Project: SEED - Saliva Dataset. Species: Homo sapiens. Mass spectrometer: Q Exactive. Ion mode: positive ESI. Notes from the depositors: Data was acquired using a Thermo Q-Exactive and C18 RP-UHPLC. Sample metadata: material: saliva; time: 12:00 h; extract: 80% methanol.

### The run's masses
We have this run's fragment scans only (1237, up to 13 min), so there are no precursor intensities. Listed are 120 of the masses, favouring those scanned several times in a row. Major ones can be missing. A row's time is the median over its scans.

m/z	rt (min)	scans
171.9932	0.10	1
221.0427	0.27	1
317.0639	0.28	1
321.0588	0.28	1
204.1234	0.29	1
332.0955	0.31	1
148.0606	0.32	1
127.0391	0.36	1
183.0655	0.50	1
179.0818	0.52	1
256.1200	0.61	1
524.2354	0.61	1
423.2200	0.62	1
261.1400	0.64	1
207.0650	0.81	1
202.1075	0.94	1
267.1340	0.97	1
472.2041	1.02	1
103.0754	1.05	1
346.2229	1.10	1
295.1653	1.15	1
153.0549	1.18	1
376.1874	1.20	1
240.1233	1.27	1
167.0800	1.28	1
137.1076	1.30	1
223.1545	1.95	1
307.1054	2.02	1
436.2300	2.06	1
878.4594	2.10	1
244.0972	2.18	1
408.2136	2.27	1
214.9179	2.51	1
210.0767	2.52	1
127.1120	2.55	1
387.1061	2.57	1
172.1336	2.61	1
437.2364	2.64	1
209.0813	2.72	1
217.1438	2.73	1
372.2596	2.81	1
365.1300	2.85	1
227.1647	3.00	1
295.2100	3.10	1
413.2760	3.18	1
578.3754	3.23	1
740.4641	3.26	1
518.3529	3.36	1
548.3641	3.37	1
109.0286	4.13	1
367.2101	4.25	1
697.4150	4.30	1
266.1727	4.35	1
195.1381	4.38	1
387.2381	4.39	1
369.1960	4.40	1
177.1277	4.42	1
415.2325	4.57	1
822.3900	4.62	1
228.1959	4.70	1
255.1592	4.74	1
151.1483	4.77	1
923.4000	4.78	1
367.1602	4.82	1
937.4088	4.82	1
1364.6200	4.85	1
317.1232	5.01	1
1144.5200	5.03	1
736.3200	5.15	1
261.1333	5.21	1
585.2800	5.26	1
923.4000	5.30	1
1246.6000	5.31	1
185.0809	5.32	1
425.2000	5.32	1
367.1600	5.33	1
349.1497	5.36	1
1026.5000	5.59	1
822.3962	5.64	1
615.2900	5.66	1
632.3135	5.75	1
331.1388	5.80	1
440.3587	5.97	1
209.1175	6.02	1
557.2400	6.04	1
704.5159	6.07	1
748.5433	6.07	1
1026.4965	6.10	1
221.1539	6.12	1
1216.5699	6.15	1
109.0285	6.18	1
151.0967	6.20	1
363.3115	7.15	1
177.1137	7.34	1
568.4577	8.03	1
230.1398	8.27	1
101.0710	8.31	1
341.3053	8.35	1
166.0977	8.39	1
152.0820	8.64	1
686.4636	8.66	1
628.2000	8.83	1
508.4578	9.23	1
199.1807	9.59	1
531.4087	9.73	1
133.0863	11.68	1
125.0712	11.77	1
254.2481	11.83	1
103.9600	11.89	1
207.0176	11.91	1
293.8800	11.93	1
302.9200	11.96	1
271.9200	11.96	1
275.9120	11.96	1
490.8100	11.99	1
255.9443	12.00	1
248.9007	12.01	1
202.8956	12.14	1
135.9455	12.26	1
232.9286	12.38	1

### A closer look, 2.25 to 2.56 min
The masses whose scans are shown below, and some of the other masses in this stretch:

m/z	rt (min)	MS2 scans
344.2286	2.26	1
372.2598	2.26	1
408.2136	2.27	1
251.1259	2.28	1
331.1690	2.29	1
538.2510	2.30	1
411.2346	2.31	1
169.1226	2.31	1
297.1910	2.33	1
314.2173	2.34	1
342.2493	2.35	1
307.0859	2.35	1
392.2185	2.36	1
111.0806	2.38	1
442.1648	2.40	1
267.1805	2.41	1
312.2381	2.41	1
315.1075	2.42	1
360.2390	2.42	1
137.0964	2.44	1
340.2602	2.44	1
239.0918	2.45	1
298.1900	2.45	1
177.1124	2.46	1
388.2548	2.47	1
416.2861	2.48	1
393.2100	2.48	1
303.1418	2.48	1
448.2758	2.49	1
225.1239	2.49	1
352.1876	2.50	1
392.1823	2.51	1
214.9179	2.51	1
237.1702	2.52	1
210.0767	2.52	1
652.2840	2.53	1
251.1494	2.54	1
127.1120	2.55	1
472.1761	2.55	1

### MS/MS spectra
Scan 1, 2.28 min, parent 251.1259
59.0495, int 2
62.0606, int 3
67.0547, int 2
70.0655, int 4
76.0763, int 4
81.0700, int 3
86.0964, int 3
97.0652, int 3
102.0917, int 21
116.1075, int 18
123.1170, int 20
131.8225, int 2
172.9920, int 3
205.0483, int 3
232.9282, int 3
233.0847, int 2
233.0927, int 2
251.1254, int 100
Low-mass fragments fit 123.1170 C9H15+, 116.1075 C6H14NO+, 102.0917 C5H12NO+, 97.0652 C6H9O+, 86.0964 C5H12N+, 81.0700 C6H9+, 76.0763 C3H10NO+, 70.0655 C4H8N+, 67.0547 C5H7+, 62.0606 C2H8NO+, 59.0495 C3H7O+. Often a marker: 70.0655 (proline immonium); isomers are possible. No confident formula. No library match.

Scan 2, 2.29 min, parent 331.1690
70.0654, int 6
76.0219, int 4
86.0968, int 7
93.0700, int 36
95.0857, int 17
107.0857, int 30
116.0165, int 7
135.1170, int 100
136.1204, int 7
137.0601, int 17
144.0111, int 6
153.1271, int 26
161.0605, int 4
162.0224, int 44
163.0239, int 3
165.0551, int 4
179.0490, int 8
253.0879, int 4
Composition C15H27N2O4S+; not identified further. Class: Carboxylic acids and derivatives.
Peaks:
  m/z 165.0551 C9H9O3+
  m/z 162.0224 C5H8NO3S+ (C10H19NO lost)
  m/z 153.1271 C10H17O+ (C5H10N2O3S lost)
  m/z 144.0111 C5H6NO2S+ (C10H21NO2 lost)
  m/z 137.0601 C8H9O2+ (C7H18N2O2S lost)
  m/z 135.1170 C10H15+ (C5H12N2O4S lost)
  m/z 116.0165 C4H6NOS+
  m/z 107.0857 C8H11+
  m/z 95.0857 C7H11+
  m/z 93.0700 C7H9+
  m/z 86.0968 C5H12N+
  m/z 76.0219 C2H6NS+
  m/z 70.0654 C4H8N+

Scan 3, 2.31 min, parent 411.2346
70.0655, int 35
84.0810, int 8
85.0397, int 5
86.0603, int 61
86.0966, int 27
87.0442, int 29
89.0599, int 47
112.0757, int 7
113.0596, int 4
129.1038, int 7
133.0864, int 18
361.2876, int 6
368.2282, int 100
Losses from the precursor: HNCO to 368.2282. Tentative formulas, best first: C17H35N2O9+, score 0.55. Assuming C17H35N2O9+: assigned ions: 368.2282 C16H34NO8+, 133.0864 C6H13O3+, 113.0596 C6H9O2+, 112.0757 C6H10NO+, 89.0599 C4H9O2+, 87.0442 C4H7O2+, 86.0966 C5H12N+, 86.0603 C4H8NO+, 85.0397 C3H5N2O+, 84.0810 C5H10N+, 70.0655 C4H8N+. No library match.

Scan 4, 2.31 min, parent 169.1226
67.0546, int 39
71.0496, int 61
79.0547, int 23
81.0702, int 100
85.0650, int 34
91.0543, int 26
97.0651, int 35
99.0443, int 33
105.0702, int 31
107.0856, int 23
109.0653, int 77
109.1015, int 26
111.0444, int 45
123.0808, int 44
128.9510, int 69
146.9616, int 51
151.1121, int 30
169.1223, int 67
Composition C10H17O2+; not identified further.
Peaks:
  m/z 169.1223 C10H17O2+ (precursor)
  m/z 151.1121 C10H15O+ (H2O lost)
  m/z 123.0808 C8H11O+ (C2H6O lost)
  m/z 111.0444 C6H7O2+ (C4H10 lost)
  m/z 109.1015 C8H13+ (C2H4O2 lost)
  m/z 109.0653 C7H9O+ (C3H8O lost)
  m/z 107.0856 C8H11+ (C2H6O2 lost)
  m/z 105.0702 C8H9+
  m/z 99.0443 C5H7O2+ (C5H10 lost)
  m/z 97.0651 C6H9O+ (C4H8O lost)
  m/z 91.0543 C7H7+
  m/z 85.0650 C5H9O+ (C5H8O lost)
  m/z 81.0702 C6H9+ (C4H8O2 lost)
  m/z 79.0547 C6H7+ (C4H10O2 lost)
  m/z 71.0496 C4H7O+ (C6H10O lost)
  m/z 67.0546 C5H7+ (C5H10O2 lost)

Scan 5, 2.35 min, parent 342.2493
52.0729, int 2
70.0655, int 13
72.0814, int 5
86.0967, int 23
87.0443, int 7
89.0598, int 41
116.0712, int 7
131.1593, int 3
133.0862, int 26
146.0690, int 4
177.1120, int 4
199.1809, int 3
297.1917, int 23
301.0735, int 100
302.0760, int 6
Best ion formula, uncertain: C15H36NO7+. This scan alone may not settle the call.
Peaks:
  m/z 297.1917 C13H29O7+ (C2H7N lost)
  m/z 133.0862 C6H13O3+
  m/z 89.0598 C4H9O2+
  m/z 87.0443 C4H7O2+

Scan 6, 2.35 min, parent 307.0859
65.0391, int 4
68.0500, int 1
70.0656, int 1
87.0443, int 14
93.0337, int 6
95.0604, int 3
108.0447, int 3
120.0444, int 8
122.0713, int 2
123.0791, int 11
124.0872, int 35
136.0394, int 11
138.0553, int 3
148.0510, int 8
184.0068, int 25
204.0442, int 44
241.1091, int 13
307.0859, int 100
[M+H]+ of C13H14N4O3S, probably Cc1cc(C)nc(NS(=O)(=O)c2ccc(NC=O)cc2)n1. Class: Benzene and substituted derivatives.
Structure candidates for C13H14N4O3S [M+H]+, most likely first:
  Cc1cc(C)nc(NS(=O)(=O)c2ccc(NC=O)cc2)n1: 73%
  not listed: 27%
Peaks:
  m/z 307.0859 C13H15N4O3S+ (precursor)
  m/z 241.1091 C13H13N4O+ (H2O2S lost)
  m/z 204.0442 C6H10N3O3S+ (C7H5N lost)
  m/z 184.0068 C7H6NO3S+ (piece *S(=O)(=O)c1ccc(NC=O)cc1)
  m/z 148.0510 C7H6N3O+ (C6H9NO2S lost)
  m/z 138.0553 C7H8NO2+ (C6H7N3OS lost)
  m/z 136.0394 C7H6NO2+ (C6H9N3OS lost)
  m/z 124.0872 C6H10N3+ (piece *Nc1nc(C)cc(C)n1)
  m/z 123.0791 C6H9N3+•
  m/z 122.0713 C6H8N3+ (piece *Nc1nc(C)cc(C)n1)
  m/z 120.0444 C7H6NO+ (piece *c1ccc(NC=O)cc1)
  m/z 108.0447 C6H6NO+ (C7H9N3O2S lost)
  m/z 95.0604 C5H7N2+
  m/z 93.0337 C6H5O+
  m/z 87.0443 C4H7O2+
  m/z 65.0391 C5H5+

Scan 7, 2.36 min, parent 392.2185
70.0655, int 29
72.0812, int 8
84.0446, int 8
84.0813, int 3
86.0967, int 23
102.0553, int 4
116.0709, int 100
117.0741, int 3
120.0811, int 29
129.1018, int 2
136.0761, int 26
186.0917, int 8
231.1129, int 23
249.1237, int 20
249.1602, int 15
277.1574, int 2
[M+H]+ of C20H29N3O5; a weak lead is Tyr-Ile-Pro, CCC(C)C(NC(=O)C(N)Cc1ccc(O)cc1)C(=O)N1CCCC1C(=O)O or something close to it. Class: Carboxylic acids and derivatives.
Peaks:
  m/z 249.1602 C14H21N2O2+ (C6H9NO3 lost)
  m/z 249.1237 C13H17N2O3+ (C7H13NO2 lost)
  m/z 231.1129 C13H15N2O2+ (C7H15NO3 lost)
  m/z 186.0917 C12H12NO+
  m/z 136.0761 C8H10NO+
  m/z 120.0811 C8H10N+
  m/z 116.0709 C5H10NO2+
  m/z 86.0967 C5H12N+
  m/z 84.0446 C4H6NO+
  m/z 72.0812 C4H10N+
  m/z 70.0655 C4H8N+

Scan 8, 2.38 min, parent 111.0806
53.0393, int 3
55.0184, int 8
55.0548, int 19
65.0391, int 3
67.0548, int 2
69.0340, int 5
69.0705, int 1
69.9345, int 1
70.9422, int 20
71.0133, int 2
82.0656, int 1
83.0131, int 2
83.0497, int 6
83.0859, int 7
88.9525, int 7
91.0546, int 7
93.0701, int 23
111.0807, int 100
C7H11O+; most likely C7H10O as [M+H]+. No structure assigned.
Structure candidates, most likely first:
  2-heptenoic acid, CCCCC=CC(=O)O as [M+H-H2O]+: 8%
  cyclohexylidenemethanone, O=C=C1CCCCC1 as [M+H]+: 5%
  hepta-1,6-dien-3-one, C=CCCC(=O)C=C as [M+H]+: 5%
  hepta-2,4-dienal, CCC=CC=CC=O as [M+H]+: 4%
  not listed: 78%
Peaks:
  m/z 111.0807 C7H11O+ (precursor)
  m/z 93.0701 C7H9+ (H2O lost)
  m/z 83.0859 C6H11+ (CO lost)
  m/z 83.0497 C5H7O+ (C2H4 lost)
  m/z 69.0705 C5H9+ (C2H2O lost)
  m/z 69.0340 C4H5O+ (C3H6 lost)
  m/z 67.0548 C5H7+ (C2H4O lost)
  m/z 65.0391 C5H5+ (C2H6O lost)
  m/z 55.0548 C4H7+ (C3H4O lost)
  m/z 55.0184 C3H3O+ (C4H8 lost)
  m/z 53.0393 C4H5+ (C3H6O lost)

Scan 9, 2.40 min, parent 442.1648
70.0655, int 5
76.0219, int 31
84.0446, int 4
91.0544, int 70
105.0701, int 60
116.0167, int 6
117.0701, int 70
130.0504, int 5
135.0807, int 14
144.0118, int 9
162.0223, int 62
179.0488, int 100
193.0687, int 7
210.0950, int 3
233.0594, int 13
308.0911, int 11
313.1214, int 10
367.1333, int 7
C19H28N3O7S+; most likely C19H27N3O7S as [M+H]+. No structure assigned. Class: Carboxylic acids and derivatives.
Structure candidates for C19H27N3O7S [M+H]+, most likely first:
  NC(CCC(=O)NC(CSC(CCO)c1ccccc1)C(=O)NCC(=O)O)C(=O)O (in silico): 20%
  not listed: 80%
Peaks:
  m/z 367.1333 C17H23N2O5S+ (C2H5NO2 lost)
  m/z 313.1214 C14H21N2O4S+ (C5H7NO3 lost)
  m/z 308.0911 C10H18N3O6S+ (C9H10O lost)
  m/z 193.0687 C11H13OS+
  m/z 162.0223 C5H8NO3S+
  m/z 144.0118 C5H6NO2S+
  m/z 135.0807 C9H11O+
  m/z 130.0504 C5H8NO3+
  m/z 117.0701 C9H9+
  m/z 116.0167 C4H6NOS+
  m/z 105.0701 C8H9+
  m/z 91.0544 C7H7+
  m/z 84.0446 C4H6NO+
  m/z 76.0219 C2H6NS+
  m/z 70.0655 C4H8N+

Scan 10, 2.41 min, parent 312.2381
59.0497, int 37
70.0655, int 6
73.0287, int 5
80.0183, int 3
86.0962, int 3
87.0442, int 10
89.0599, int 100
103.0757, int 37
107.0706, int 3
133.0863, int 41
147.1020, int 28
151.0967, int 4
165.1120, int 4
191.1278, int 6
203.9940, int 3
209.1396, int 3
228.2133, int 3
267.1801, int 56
C14H34NO6+; most likely C14H30O6 as [M+NH4]+. No structure assigned. This scan alone may not settle the call.
Peaks:
  m/z 267.1801 C12H27O6+ (C2H7N lost)
  m/z 165.1120 C7H17O4+ (C7H17NO2 lost)
  m/z 151.0967 C6H15O4+ (C8H19NO2 lost)
  m/z 147.1020 C7H15O3+
  m/z 133.0863 C6H13O3+
  m/z 103.0757 C5H11O2+
  m/z 89.0599 C4H9O2+
  m/z 87.0442 C4H7O2+
  m/z 73.0287 C3H5O2+
  m/z 59.0497 C3H7O+

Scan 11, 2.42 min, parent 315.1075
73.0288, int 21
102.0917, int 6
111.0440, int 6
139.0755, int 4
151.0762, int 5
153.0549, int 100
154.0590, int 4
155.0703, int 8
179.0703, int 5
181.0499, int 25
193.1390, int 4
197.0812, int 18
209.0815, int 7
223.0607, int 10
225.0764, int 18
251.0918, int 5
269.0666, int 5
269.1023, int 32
C14H19O8+; most likely C14H18O8 as [M+H]+. No structure assigned.
Peaks:
  m/z 269.1023 C13H17O6+ (CH2O2 lost)
  m/z 269.0666 C12H13O7+ (C2H6O lost)
  m/z 251.0918 C13H15O5+ (CH2O2 + H2O lost)
  m/z 225.0764 C11H13O5+ (C3H6O3 lost)
  m/z 223.0607 C11H11O5+ (C3H8O3 lost)
  m/z 209.0815 C11H13O4+ (C3H6O4 lost)
  m/z 197.0812 C10H13O4+ (C4H6O4 lost)
  m/z 181.0499 C9H9O4+ (C5H10O4 lost)
  m/z 179.0703 C10H11O3+ (C4H8O5 lost)
  m/z 155.0703 C8H11O3+ (C6H8O5 lost)
  m/z 153.0549 C8H9O3+ (C6H10O5 lost)
  m/z 151.0762 C9H11O2+ (C5H8O6 lost)
  m/z 111.0440 C6H7O2+
  m/z 73.0288 C3H5O2+

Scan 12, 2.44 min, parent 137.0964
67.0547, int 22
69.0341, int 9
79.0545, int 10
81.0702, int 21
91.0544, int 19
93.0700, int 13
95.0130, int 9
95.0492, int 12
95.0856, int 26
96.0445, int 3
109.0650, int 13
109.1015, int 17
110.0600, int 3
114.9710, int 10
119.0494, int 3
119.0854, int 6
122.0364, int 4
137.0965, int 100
Composition C9H13O+; not identified further.
Peaks:
  m/z 137.0965 C9H13O+ (precursor)
  m/z 119.0854 C9H11+ (H2O lost)
  m/z 109.1015 C8H13+ (CO lost)
  m/z 109.0650 C7H9O+ (C2H4 lost)
  m/z 95.0856 C7H11+ (C2H2O lost)
  m/z 95.0492 C6H7O+ (C3H6 lost)
  m/z 93.0700 C7H9+ (C2H4O lost)
  m/z 91.0544 C7H7+ (C2H6O lost)
  m/z 81.0702 C6H9+ (C3H4O lost)
  m/z 79.0545 C6H7+ (C3H6O lost)
  m/z 69.0341 C4H5O+ (C5H8 lost)
  m/z 67.0547 C5H7+ (C4H6O lost)

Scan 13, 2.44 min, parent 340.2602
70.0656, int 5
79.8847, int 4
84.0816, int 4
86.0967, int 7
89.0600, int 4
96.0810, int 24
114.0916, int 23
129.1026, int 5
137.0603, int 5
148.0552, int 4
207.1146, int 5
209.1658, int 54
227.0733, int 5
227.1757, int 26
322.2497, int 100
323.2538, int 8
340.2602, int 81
[M+H]+ of C18H33N3O3, probably O=C1CCCCCNC(=O)CCCCCNC(=O)CCCCCN1.
Structure candidates for C18H33N3O3 [M+H]+, most likely first:
  O=C1CCCCCNC(=O)CCCCCNC(=O)CCCCCN1: 73%
  not listed: 27%
Peaks:
  m/z 340.2602 C18H34N3O3+ (precursor)
  m/z 322.2497 C18H32N3O2+ (H2O lost)
  m/z 227.1757 C12H23N2O2+ (C6H11NO lost)
  m/z 209.1658 C12H21N2O+ (C6H13NO2 lost)
  m/z 137.0603 C8H9O2+
  m/z 129.1026 C6H13N2O+
  m/z 114.0916 C6H12NO+
  m/z 96.0810 C6H10N+
  m/z 86.0967 C5H12N+
  m/z 84.0816 C5H10N+
  m/z 70.0656 C4H8N+

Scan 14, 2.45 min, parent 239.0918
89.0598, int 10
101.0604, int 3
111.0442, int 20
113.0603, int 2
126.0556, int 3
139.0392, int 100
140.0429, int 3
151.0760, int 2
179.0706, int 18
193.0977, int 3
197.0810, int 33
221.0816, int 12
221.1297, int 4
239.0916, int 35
C12H15O5+; most likely C12H14O5 as [M+H]+. No structure assigned.
Peaks:
  m/z 239.0916 C12H15O5+ (precursor)
  m/z 221.0816 C12H13O4+ (H2O lost)
  m/z 197.0810 C10H13O4+ (C2H2O lost)
  m/z 179.0706 C10H11O3+ (C2H4O2 lost)
  m/z 139.0392 C7H7O3+ (C5H8O2 lost)
  m/z 111.0442 C6H7O2+ (C6H8O3 lost)
  m/z 89.0598 C4H9O2+ (C8H6O3 lost)

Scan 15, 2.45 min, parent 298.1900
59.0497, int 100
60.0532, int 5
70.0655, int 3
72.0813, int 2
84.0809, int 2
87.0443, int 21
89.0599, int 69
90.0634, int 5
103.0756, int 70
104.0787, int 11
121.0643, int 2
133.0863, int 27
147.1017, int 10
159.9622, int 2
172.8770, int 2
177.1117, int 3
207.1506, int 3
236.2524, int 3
Low-mass fragments fit 147.1017 C7H15O3+, 133.0863 C6H13O3+, 103.0756 C5H11O2+, 89.0599 C4H9O2+, 87.0443 C4H7O2+, 59.0497 C3H7O+. Often a marker: 133.0863 (polyethylene glycol unit), 89.0599 (polyethylene glycol unit); isomers are possible. No confident formula. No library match.

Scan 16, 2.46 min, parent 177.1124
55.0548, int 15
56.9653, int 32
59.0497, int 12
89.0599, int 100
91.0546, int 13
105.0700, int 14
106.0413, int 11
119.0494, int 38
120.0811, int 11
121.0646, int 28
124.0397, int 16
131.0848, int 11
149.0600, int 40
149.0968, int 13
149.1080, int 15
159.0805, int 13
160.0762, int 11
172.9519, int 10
The ion at 89.0599 would be the monomer if this is a proton-bound dimer. Low-mass fragments fit 149.1080 C9H13N2+, 120.0811 C8H10N+, 89.0599 C4H9O2+, 59.0497 C3H7O+, 55.0548 C4H7+. Often a marker: 89.0599 (polyethylene glycol unit); isomers are possible. No confident formula. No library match.

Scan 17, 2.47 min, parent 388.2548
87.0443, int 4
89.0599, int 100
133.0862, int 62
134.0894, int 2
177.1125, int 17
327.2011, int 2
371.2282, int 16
Octaethylene glycol, OCCOCCOCCOCCOCCOCCOCCOCCO; C16H34O9, [M+NH4]+. No standard was run. Class: Organooxygen compounds.
Structure candidates for C16H34O9 [M+NH4]+, most likely first:
  Octaethylene glycol, OCCOCCOCCOCCOCCOCCOCCOCCO: 90%
  not listed: 10%
Peaks:
  m/z 371.2282 C16H35O9+ (NH3 lost)
  m/z 177.1125 C8H17O4+ (piece *CCOCCOCCOCCO)
  m/z 133.0862 C6H13O3+ (piece *CCOCCOCCO)
  m/z 89.0599 C4H9O2+ (piece *CCOCCO)
  m/z 87.0443 C4H7O2+

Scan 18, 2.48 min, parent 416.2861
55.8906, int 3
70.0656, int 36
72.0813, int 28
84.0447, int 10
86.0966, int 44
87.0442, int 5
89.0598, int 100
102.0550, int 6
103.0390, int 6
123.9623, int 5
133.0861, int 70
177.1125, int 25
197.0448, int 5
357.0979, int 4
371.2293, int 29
Best ion formula, uncertain: C18H42NO9+. Class: Organooxygen compounds.
Peaks:
  m/z 371.2293 C16H35O9+ (C2H7N lost)
  m/z 177.1125 C8H17O4+
  m/z 133.0861 C6H13O3+
  m/z 103.0390 C4H7O3+
  m/z 89.0598 C4H9O2+
  m/z 87.0442 C4H7O2+

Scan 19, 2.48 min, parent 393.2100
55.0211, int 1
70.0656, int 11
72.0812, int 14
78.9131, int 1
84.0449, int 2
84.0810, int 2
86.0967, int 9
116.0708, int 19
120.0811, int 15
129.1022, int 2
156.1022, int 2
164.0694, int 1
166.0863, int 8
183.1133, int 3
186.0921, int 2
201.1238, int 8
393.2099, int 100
Comes out with scan 17, and the two masses fit one molecule, C16H34O9, as [M+NH4]+ there and [M+Na]+ here. Going by this scan only: Tentative formulas, best first: C14H29N6O7+, score 0.55. If right, neutral C14H28N6O7, [M+H]+. Assuming C14H29N6O7+: assigned ions: 201.1238 C9H17N2O3+, 183.1133 C9H15N2O2+, 166.0863 C9H12NO2+, 156.1022 C8H14NO2+, 129.1022 C6H13N2O+, 120.0811 C8H10N+, 116.0708 C5H10NO2+, 86.0967 C5H12N+, 84.0810 C5H10N+, 84.0449 C4H6NO+, 72.0812 C4H10N+, 70.0656 C4H8N+. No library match.

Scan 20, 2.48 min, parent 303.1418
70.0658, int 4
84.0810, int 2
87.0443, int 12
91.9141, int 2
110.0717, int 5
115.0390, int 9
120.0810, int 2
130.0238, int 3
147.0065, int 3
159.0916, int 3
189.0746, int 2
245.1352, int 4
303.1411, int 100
Low-mass fragments fit 159.0916 C10H11N2+, 120.0810 C8H10N+, 110.0717 C5H8N3+, 87.0443 C4H7O2+, 84.0810 C5H10N+, 70.0658 C4H8N+. Often a marker: 159.0916 (tryptophan immonium), 120.0810 (phenylalanine immonium), 110.0717 (histidine immonium); isomers are possible. Tentative formulas, best first: C10H19N6O5+, score 0.24. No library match.

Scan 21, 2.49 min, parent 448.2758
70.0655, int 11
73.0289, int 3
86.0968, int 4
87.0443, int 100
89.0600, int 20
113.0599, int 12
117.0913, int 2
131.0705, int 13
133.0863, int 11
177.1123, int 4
Best ion formula, uncertain: C18H42NO11+.
Peaks:
  m/z 177.1123 C8H17O4+
  m/z 133.0863 C6H13O3+
  m/z 131.0705 C6H11O3+
  m/z 113.0599 C6H9O2+
  m/z 89.0600 C4H9O2+
  m/z 87.0443 C4H7O2+

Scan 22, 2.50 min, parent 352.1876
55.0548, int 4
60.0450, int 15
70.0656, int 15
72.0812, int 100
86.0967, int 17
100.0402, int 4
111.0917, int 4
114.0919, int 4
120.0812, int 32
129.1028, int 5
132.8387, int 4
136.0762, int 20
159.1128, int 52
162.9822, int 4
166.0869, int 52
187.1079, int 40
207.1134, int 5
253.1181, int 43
[M+H]+ of C17H25N3O5; probably Val-Ser-Phe, CC(C)C(N)C(=O)NC(CO)C(=O)NC(Cc1ccccc1)C(=O)O or a near isomer. Class: Polypeptides.
Peaks:
  m/z 253.1181 C12H17N2O4+ (C5H9NO lost)
  m/z 207.1134 C11H15N2O2+ (C6H11NO3 lost)
  m/z 187.1079 C8H15N2O3+ (C9H11NO2 lost)
  m/z 166.0869 C9H12NO2+ (C8H14N2O3 lost)
  m/z 159.1128 C7H15N2O2+ (C10H11NO3 lost)
  m/z 136.0762 C8H10NO+
  m/z 129.1028 C6H13N2O+
  m/z 120.0812 C8H10N+
  m/z 114.0919 C6H12NO+
  m/z 111.0917 C6H11N2+
  m/z 86.0967 C5H12N+
  m/z 72.0812 C4H10N+
  m/z 70.0656 C4H8N+
  m/z 60.0450 C2H6NO+
  m/z 55.0548 C4H7+

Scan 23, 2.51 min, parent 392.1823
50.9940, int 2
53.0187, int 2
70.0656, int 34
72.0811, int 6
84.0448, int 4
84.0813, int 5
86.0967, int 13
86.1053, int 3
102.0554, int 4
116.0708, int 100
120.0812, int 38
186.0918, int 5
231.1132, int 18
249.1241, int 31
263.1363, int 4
[M+H]+ of C19H25N3O6; probably Glu-Phe-Pro, NC(CCC(=O)O)C(=O)NC(Cc1ccccc1)C(=O)N1CCCC1C(=O)O or a near isomer. Class: Carboxylic acids and derivatives.
Peaks:
  m/z 249.1241 C13H17N2O3+ (C6H9NO3 lost)
  m/z 231.1132 C13H15N2O2+ (C6H11NO4 lost)
  m/z 186.0918 C12H12NO+
  m/z 120.0812 C8H10N+
  m/z 116.0708 C5H10NO2+
  m/z 102.0554 C4H8NO2+
  m/z 86.0967 C5H12N+
  m/z 84.0813 C5H10N+
  m/z 84.0448 C4H6NO+
  m/z 72.0811 C4H10N+
  m/z 70.0656 C4H8N+

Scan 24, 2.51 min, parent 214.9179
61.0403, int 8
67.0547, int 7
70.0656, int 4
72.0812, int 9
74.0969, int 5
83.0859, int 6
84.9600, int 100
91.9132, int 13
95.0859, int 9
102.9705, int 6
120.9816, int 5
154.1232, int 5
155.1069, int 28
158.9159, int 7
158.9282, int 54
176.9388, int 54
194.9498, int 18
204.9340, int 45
Reads as inorganic or metal-containing ion.

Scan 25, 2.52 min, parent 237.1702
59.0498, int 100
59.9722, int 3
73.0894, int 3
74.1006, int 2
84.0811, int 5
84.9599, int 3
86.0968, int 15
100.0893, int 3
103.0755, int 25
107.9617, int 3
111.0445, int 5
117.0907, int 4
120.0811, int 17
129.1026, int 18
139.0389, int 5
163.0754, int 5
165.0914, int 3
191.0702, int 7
Low-mass fragments fit 129.1026 C6H13N2O+, 120.0811 C8H10N+, 103.0755 C5H11O2+, 86.0968 C5H12N+, 59.0498 C3H7O+. Often a marker: 120.0811 (phenylalanine immonium); isomers are possible. No confident formula. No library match.

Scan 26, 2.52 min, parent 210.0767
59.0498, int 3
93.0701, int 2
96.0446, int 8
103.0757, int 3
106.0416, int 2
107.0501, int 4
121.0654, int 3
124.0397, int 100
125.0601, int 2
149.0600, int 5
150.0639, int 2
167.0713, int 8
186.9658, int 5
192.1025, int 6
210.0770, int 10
C10H12NO4+; most likely C10H11NO4 as [M+H]+. No structure assigned.
Peaks:
  m/z 210.0770 C10H12NO4+ (precursor)
  m/z 167.0713 C9H11O3+ (HNCO lost)
  m/z 149.0600 C9H9O2+ (CH3NO2 lost)
  m/z 124.0397 C6H6NO2+ (C4H6O2 lost)
  m/z 107.0501 C7H7O+ (C3H5NO3 lost)
  m/z 96.0446 C5H6NO+ (C5H6O3 lost)

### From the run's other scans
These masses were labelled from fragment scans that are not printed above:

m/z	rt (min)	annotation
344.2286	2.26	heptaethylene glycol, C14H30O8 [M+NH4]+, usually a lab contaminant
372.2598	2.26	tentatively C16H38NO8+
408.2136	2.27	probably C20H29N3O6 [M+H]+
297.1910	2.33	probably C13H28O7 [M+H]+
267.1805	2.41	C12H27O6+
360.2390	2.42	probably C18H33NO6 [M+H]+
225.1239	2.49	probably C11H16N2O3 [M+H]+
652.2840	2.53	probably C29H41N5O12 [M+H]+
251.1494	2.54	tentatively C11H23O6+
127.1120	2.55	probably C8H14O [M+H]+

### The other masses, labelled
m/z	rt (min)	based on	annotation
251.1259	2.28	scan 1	unknown
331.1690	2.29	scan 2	C15H27N2O4S+
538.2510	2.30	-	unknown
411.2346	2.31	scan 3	unknown
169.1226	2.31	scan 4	C10H17O2+
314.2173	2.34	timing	probably [M+NH4]+ of the molecule that gives 297.1910 (C13H28O7)
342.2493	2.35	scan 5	tentatively C15H36NO7+
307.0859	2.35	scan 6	likely Cc1cc(C)nc(NS(=O)(=O)c2ccc(NC=O)cc2)n1, C13H14N4O3S [M+H]+
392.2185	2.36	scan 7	tentatively Tyr-Ile-Pro or an isomer, C20H29N3O5 [M+H]+
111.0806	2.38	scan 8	probably C7H10O [M+H]+
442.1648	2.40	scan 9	probably C19H27N3O7S [M+H]+
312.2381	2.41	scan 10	probably C14H30O6 [M+NH4]+
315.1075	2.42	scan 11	probably C14H18O8 [M+H]+
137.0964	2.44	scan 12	C9H13O+
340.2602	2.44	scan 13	likely O=C1CCCCCNC(=O)CCCCCNC(=O)CCCCCN1, C18H33N3O3 [M+H]+, usually a lab contaminant
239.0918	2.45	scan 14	probably C12H14O5 [M+H]+
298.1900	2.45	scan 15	unknown
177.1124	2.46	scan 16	unknown
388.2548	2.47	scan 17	Octaethylene glycol, C16H34O9 [M+NH4]+, usually a lab contaminant
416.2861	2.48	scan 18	tentatively C18H42NO9+
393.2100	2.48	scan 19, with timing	probably [M+Na]+ of the molecule that gives 388.2548 (Octaethylene glycol), usually a lab contaminant
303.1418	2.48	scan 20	unknown
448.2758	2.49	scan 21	tentatively C18H42NO11+, in a PEG-type series, so probably a contaminant
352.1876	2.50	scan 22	likely Val-Ser-Phe or an isomer, C17H25N3O5 [M+H]+
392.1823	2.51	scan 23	likely Glu-Phe-Pro or an isomer, C19H25N3O6 [M+H]+
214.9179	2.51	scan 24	probably an inorganic or metal-containing ion
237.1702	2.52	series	likely a PEG-type polymer or detergent, in a series with steps of C2H4O
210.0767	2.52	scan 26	probably C10H11NO4 [M+H]+
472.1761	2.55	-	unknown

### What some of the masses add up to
- At 2.33 min, 2 masses probably come from one molecule, C13H28O7: 297.1910 [M+H]+ and 314.2173 [M+NH4]+.
- At 2.47 min, 2 masses probably come from one molecule, Octaethylene glycol (C16H34O9), usually a lab contaminant: 388.2548 [M+NH4]+ and 393.2100 [M+Na]+.